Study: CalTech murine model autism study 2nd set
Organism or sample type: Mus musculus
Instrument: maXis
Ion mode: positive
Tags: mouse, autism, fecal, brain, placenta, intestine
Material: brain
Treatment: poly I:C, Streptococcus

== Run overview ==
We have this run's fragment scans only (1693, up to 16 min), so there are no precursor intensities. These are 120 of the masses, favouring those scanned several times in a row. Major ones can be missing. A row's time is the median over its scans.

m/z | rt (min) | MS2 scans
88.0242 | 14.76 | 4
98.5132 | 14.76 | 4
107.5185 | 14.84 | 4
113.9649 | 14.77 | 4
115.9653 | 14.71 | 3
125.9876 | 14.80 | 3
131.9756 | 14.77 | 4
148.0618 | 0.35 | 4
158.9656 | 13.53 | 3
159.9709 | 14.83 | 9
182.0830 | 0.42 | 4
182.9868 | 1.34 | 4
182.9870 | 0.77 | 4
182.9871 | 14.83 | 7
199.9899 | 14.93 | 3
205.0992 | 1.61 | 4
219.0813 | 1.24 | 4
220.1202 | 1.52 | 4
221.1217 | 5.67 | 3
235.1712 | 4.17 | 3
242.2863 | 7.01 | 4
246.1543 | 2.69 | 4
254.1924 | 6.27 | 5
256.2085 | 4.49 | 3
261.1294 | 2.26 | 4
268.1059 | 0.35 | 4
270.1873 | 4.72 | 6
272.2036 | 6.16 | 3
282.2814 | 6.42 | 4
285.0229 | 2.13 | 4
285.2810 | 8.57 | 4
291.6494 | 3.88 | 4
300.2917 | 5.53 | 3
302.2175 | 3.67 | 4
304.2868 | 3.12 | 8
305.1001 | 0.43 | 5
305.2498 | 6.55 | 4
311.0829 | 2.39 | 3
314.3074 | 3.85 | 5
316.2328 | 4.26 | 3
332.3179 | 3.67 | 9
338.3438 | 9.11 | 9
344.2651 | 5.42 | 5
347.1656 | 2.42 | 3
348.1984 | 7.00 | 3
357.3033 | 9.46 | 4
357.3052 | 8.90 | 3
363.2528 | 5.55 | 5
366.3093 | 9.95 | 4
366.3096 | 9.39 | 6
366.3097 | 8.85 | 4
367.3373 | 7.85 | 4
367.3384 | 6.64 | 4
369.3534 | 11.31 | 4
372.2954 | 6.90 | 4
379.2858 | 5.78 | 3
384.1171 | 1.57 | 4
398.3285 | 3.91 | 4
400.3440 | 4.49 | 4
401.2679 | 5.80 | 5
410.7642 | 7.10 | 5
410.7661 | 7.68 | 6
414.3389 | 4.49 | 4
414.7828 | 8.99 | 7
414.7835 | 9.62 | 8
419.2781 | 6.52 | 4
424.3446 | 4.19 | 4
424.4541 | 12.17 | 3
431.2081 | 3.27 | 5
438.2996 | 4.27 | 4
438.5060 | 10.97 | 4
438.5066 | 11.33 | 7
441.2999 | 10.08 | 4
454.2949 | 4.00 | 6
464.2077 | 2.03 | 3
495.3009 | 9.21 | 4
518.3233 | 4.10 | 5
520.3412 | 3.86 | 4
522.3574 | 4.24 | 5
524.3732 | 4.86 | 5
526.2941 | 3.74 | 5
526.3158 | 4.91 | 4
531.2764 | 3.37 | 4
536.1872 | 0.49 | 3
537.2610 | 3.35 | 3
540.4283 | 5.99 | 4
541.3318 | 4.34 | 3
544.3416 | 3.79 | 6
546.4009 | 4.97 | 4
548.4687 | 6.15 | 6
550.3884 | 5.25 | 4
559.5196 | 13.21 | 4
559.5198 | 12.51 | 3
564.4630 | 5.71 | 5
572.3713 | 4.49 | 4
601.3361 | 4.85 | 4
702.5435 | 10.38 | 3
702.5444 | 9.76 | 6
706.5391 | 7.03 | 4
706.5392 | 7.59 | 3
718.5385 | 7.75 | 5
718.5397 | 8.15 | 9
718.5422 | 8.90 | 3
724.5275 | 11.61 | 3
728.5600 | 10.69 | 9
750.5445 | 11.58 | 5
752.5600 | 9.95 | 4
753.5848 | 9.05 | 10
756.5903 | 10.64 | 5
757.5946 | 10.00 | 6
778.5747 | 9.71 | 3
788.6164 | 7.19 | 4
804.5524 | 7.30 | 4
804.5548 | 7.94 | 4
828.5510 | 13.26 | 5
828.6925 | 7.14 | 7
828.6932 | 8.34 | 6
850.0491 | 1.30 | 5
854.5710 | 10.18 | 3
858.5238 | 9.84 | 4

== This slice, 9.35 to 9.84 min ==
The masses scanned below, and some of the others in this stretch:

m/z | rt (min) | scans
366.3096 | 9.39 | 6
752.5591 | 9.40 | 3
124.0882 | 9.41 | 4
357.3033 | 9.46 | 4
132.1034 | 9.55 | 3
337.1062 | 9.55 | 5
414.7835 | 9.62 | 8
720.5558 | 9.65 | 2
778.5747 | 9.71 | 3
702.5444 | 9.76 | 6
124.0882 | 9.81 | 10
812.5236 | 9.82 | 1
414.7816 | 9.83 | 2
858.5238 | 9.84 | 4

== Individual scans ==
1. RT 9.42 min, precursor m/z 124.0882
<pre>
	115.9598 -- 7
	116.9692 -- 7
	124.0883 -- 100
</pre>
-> Ion formula probably C6H10N3+. This scan alone may not settle the call.

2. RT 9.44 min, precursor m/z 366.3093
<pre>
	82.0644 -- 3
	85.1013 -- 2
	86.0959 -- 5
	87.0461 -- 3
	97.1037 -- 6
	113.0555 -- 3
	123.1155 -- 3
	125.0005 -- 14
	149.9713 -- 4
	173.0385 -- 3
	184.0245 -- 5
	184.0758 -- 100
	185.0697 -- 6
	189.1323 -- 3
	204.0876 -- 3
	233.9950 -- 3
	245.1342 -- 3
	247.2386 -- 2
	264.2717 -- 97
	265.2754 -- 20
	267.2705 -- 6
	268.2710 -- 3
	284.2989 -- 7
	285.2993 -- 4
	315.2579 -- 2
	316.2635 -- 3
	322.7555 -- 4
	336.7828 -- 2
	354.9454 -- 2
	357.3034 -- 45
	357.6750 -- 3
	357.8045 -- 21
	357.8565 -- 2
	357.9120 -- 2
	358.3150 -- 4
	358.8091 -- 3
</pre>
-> Small ions: 97.1037 C7H13+, 86.0959 C5H12N+. No formula scored well. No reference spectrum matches.

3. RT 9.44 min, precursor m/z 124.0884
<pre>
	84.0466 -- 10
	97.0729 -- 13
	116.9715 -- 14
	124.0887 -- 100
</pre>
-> Ion formula probably C6H10N3+. This scan alone may not settle the call.

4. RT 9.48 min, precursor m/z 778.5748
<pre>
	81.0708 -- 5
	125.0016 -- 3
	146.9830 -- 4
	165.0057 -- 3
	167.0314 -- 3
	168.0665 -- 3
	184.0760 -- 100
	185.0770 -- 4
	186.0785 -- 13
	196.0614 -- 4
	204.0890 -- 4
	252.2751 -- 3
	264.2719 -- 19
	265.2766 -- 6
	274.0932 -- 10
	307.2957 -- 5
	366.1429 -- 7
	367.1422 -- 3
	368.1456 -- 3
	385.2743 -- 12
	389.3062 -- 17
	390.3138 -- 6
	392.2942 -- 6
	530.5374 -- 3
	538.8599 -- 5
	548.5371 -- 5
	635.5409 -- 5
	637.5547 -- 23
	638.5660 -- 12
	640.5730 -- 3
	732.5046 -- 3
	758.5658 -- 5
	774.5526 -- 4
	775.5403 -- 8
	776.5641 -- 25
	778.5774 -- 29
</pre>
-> Ion formula probably C45H81NO7P+. Estimated probability 0.80. Class: Glycerophospholipids.
Assigned peaks: m/z 81.0708 C6H9+; m/z 264.2719 C18H34N+; m/z 389.3062 C25H41O3+; m/z 390.3138 C21H45NO3P+; m/z 638.5660 C39H77NO3P+ (C6H4O4 lost); m/z 778.5774 C45H81NO7P+ precursor

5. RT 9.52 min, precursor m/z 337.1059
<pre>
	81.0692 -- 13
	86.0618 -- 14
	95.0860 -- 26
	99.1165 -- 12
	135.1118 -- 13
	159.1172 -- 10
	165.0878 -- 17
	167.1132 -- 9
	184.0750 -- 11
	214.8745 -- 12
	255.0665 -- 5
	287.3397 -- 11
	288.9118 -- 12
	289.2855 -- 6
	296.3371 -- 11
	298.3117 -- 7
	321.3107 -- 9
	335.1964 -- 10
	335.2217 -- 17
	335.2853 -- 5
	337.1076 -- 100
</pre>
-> Small ions: 99.1165 C7H15+, 86.0618 C4H8NO+. No formula scored well. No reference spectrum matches.

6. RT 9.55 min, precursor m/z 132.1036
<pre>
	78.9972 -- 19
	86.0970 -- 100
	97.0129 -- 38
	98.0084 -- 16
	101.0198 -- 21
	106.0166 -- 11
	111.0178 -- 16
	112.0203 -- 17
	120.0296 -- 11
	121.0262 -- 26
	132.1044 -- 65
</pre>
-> Ion formula probably C6H14NO2+. This scan alone may not settle the call.

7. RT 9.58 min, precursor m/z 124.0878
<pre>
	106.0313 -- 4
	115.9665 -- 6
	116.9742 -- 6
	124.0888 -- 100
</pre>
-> Ion formula probably C6H10N3+. This scan alone may not settle the call.

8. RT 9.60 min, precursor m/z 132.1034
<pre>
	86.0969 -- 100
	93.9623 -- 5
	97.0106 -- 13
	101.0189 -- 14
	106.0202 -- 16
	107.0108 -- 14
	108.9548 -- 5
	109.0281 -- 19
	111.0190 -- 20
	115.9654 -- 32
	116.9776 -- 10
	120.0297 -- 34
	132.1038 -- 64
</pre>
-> Ion C6H14NO2+, likely [M+H]+ of C6H13NO2; structure open.

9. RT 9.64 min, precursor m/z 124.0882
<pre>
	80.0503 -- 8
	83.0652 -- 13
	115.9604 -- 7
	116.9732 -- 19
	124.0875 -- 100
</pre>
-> The ion is C6H10N3+. This scan alone may not settle the call.

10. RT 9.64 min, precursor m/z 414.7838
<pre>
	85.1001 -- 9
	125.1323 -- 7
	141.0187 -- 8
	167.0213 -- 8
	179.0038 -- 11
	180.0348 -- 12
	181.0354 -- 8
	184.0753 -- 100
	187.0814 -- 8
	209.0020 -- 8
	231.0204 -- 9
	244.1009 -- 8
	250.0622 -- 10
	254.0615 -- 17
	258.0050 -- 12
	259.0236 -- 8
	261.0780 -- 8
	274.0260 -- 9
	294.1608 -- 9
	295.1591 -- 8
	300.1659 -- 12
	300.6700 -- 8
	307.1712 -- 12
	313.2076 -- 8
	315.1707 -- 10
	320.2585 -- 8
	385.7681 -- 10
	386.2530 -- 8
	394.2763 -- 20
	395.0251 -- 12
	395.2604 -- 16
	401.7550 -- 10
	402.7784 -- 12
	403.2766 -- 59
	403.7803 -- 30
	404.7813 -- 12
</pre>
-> Small ions: 125.1323 C9H17+, 85.1001 C6H13+. No formula scored well. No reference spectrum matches.

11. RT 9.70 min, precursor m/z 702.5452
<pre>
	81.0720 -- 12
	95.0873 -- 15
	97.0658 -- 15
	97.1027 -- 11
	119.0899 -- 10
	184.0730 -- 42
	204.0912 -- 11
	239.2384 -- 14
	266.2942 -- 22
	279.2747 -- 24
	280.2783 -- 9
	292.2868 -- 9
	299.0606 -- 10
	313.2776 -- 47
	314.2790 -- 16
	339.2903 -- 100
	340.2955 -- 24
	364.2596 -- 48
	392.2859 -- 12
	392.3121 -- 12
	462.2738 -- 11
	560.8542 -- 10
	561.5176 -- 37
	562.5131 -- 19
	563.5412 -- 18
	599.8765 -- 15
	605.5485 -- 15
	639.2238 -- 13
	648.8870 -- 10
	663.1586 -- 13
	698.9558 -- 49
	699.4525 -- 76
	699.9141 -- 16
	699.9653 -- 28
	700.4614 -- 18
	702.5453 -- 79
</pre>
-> Ion formula probably C39H77NO7P+. Estimated probability 0.76. Class: Glycerophospholipids.
Assigned peaks: m/z 81.0720 C6H9+; m/z 95.0873 C7H11+; m/z 97.0658 C6H9O+; m/z 97.1027 C7H13+; m/z 184.0730 C5H15NO4P+; m/z 239.2384 C16H31O+; m/z 313.2776 C19H37O3+; m/z 339.2903 C21H39O3+; m/z 702.5453 C39H77NO7P+ precursor

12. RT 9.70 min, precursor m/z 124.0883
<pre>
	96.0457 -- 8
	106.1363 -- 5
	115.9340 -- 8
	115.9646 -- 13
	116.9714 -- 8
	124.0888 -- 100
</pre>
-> The ion is C6H10N3+. This scan alone may not settle the call.

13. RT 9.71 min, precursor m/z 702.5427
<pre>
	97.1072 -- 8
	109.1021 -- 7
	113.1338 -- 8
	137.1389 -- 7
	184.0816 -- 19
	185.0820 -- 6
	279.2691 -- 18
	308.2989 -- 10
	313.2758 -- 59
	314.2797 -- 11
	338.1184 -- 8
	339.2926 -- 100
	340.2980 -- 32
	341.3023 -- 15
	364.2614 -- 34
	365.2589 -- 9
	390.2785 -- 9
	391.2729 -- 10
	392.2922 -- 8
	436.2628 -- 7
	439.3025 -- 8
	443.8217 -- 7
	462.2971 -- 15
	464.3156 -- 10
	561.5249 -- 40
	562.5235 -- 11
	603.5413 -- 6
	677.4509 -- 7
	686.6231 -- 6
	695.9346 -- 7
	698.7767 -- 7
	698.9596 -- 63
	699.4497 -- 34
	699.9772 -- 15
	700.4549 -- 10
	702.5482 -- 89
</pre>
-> Ion C39H77NO7P+, likely [M+H]+ of C39H76NO7P; structure open. Estimated probability 0.86. Class: Glycerophospholipids.
Assigned peaks: m/z 109.1021 C8H13+; m/z 113.1338 C8H17+; m/z 279.2691 C19H35O+; m/z 308.2989 C20H38NO+; m/z 313.2758 C19H37O3+; m/z 339.2926 C21H39O3+; m/z 364.2614 C18H39NO4P+; m/z 390.2785 C20H41NO4P+; m/z 392.2922 C20H43NO4P+; m/z 462.2971 C23H45NO6P+; m/z 464.3156 C23H47NO6P+; m/z 561.5249 C37H69O3+ (C2H8NO4P lost); m/z 562.5235 C36H68NO3+ (C3H9O4P lost); m/z 603.5413 C39H71O4+; m/z 702.5482 C39H77NO7P+ precursor

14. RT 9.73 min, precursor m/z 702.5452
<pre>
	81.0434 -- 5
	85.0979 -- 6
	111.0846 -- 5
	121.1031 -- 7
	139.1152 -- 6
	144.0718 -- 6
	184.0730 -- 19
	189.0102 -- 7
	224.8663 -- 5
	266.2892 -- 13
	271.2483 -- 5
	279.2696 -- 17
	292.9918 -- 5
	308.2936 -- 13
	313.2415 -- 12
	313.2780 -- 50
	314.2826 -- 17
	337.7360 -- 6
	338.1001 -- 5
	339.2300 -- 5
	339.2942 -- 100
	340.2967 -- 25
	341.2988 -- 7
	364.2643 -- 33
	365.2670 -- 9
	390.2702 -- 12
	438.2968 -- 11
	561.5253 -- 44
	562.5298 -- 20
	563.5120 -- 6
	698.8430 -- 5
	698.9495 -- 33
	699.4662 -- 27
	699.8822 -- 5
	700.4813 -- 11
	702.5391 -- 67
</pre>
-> Neutral losses: C2H8NO4P to 561.5253. Small ions: 121.1031 C9H13+. No formula scored well. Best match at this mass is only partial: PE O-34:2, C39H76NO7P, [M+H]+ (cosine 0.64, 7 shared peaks). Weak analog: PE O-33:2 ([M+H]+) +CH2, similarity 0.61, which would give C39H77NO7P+.

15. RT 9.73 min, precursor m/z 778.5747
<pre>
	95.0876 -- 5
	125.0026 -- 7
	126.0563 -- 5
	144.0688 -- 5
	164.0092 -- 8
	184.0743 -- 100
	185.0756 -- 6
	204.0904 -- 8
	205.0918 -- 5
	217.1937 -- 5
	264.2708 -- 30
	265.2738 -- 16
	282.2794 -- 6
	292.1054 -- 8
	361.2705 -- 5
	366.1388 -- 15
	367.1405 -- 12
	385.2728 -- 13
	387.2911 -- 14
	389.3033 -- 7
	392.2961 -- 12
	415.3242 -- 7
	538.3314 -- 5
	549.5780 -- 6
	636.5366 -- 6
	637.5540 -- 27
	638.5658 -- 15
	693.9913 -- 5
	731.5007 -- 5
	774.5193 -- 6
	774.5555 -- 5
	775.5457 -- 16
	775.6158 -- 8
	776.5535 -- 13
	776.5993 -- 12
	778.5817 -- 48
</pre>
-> Ion formula probably C45H81NO7P+. Estimated probability 0.74. Class: Glycerophospholipids.
Assigned peaks: m/z 95.0876 C7H11+; m/z 125.0026 C2H6O4P+; m/z 126.0563 C6H8NO2+; m/z 184.0743 C5H15NO4P+; m/z 264.2708 C18H34N+; m/z 282.2794 C18H36NO+; m/z 387.2911 C25H39O3+; m/z 415.3242 C27H43O3+; m/z 538.3314 C29H49NO6P+; m/z 638.5658 C39H77NO3P+ (C6H4O4 lost); m/z 778.5817 C45H81NO7P+ precursor

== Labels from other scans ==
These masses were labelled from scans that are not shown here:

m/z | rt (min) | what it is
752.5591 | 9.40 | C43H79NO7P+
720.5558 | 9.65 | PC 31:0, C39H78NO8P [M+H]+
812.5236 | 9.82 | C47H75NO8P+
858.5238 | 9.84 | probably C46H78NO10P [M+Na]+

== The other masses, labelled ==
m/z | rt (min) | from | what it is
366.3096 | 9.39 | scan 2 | not assigned
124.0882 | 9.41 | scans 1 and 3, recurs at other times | tentatively C6H10N3+ (perhaps background, or a peak's tail)
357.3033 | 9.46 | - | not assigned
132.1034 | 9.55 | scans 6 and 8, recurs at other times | probably C6H13NO2 [M+H]+ (perhaps background, or a peak's tail)
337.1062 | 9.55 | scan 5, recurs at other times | not assigned (perhaps background, or a peak's tail)
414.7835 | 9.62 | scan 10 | not assigned
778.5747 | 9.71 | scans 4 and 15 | tentatively C45H81NO7P+
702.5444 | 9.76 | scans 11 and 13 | probably C39H76NO7P [M+H]+
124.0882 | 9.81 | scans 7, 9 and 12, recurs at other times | tentatively C6H10N3+ (perhaps background, or a peak's tail)
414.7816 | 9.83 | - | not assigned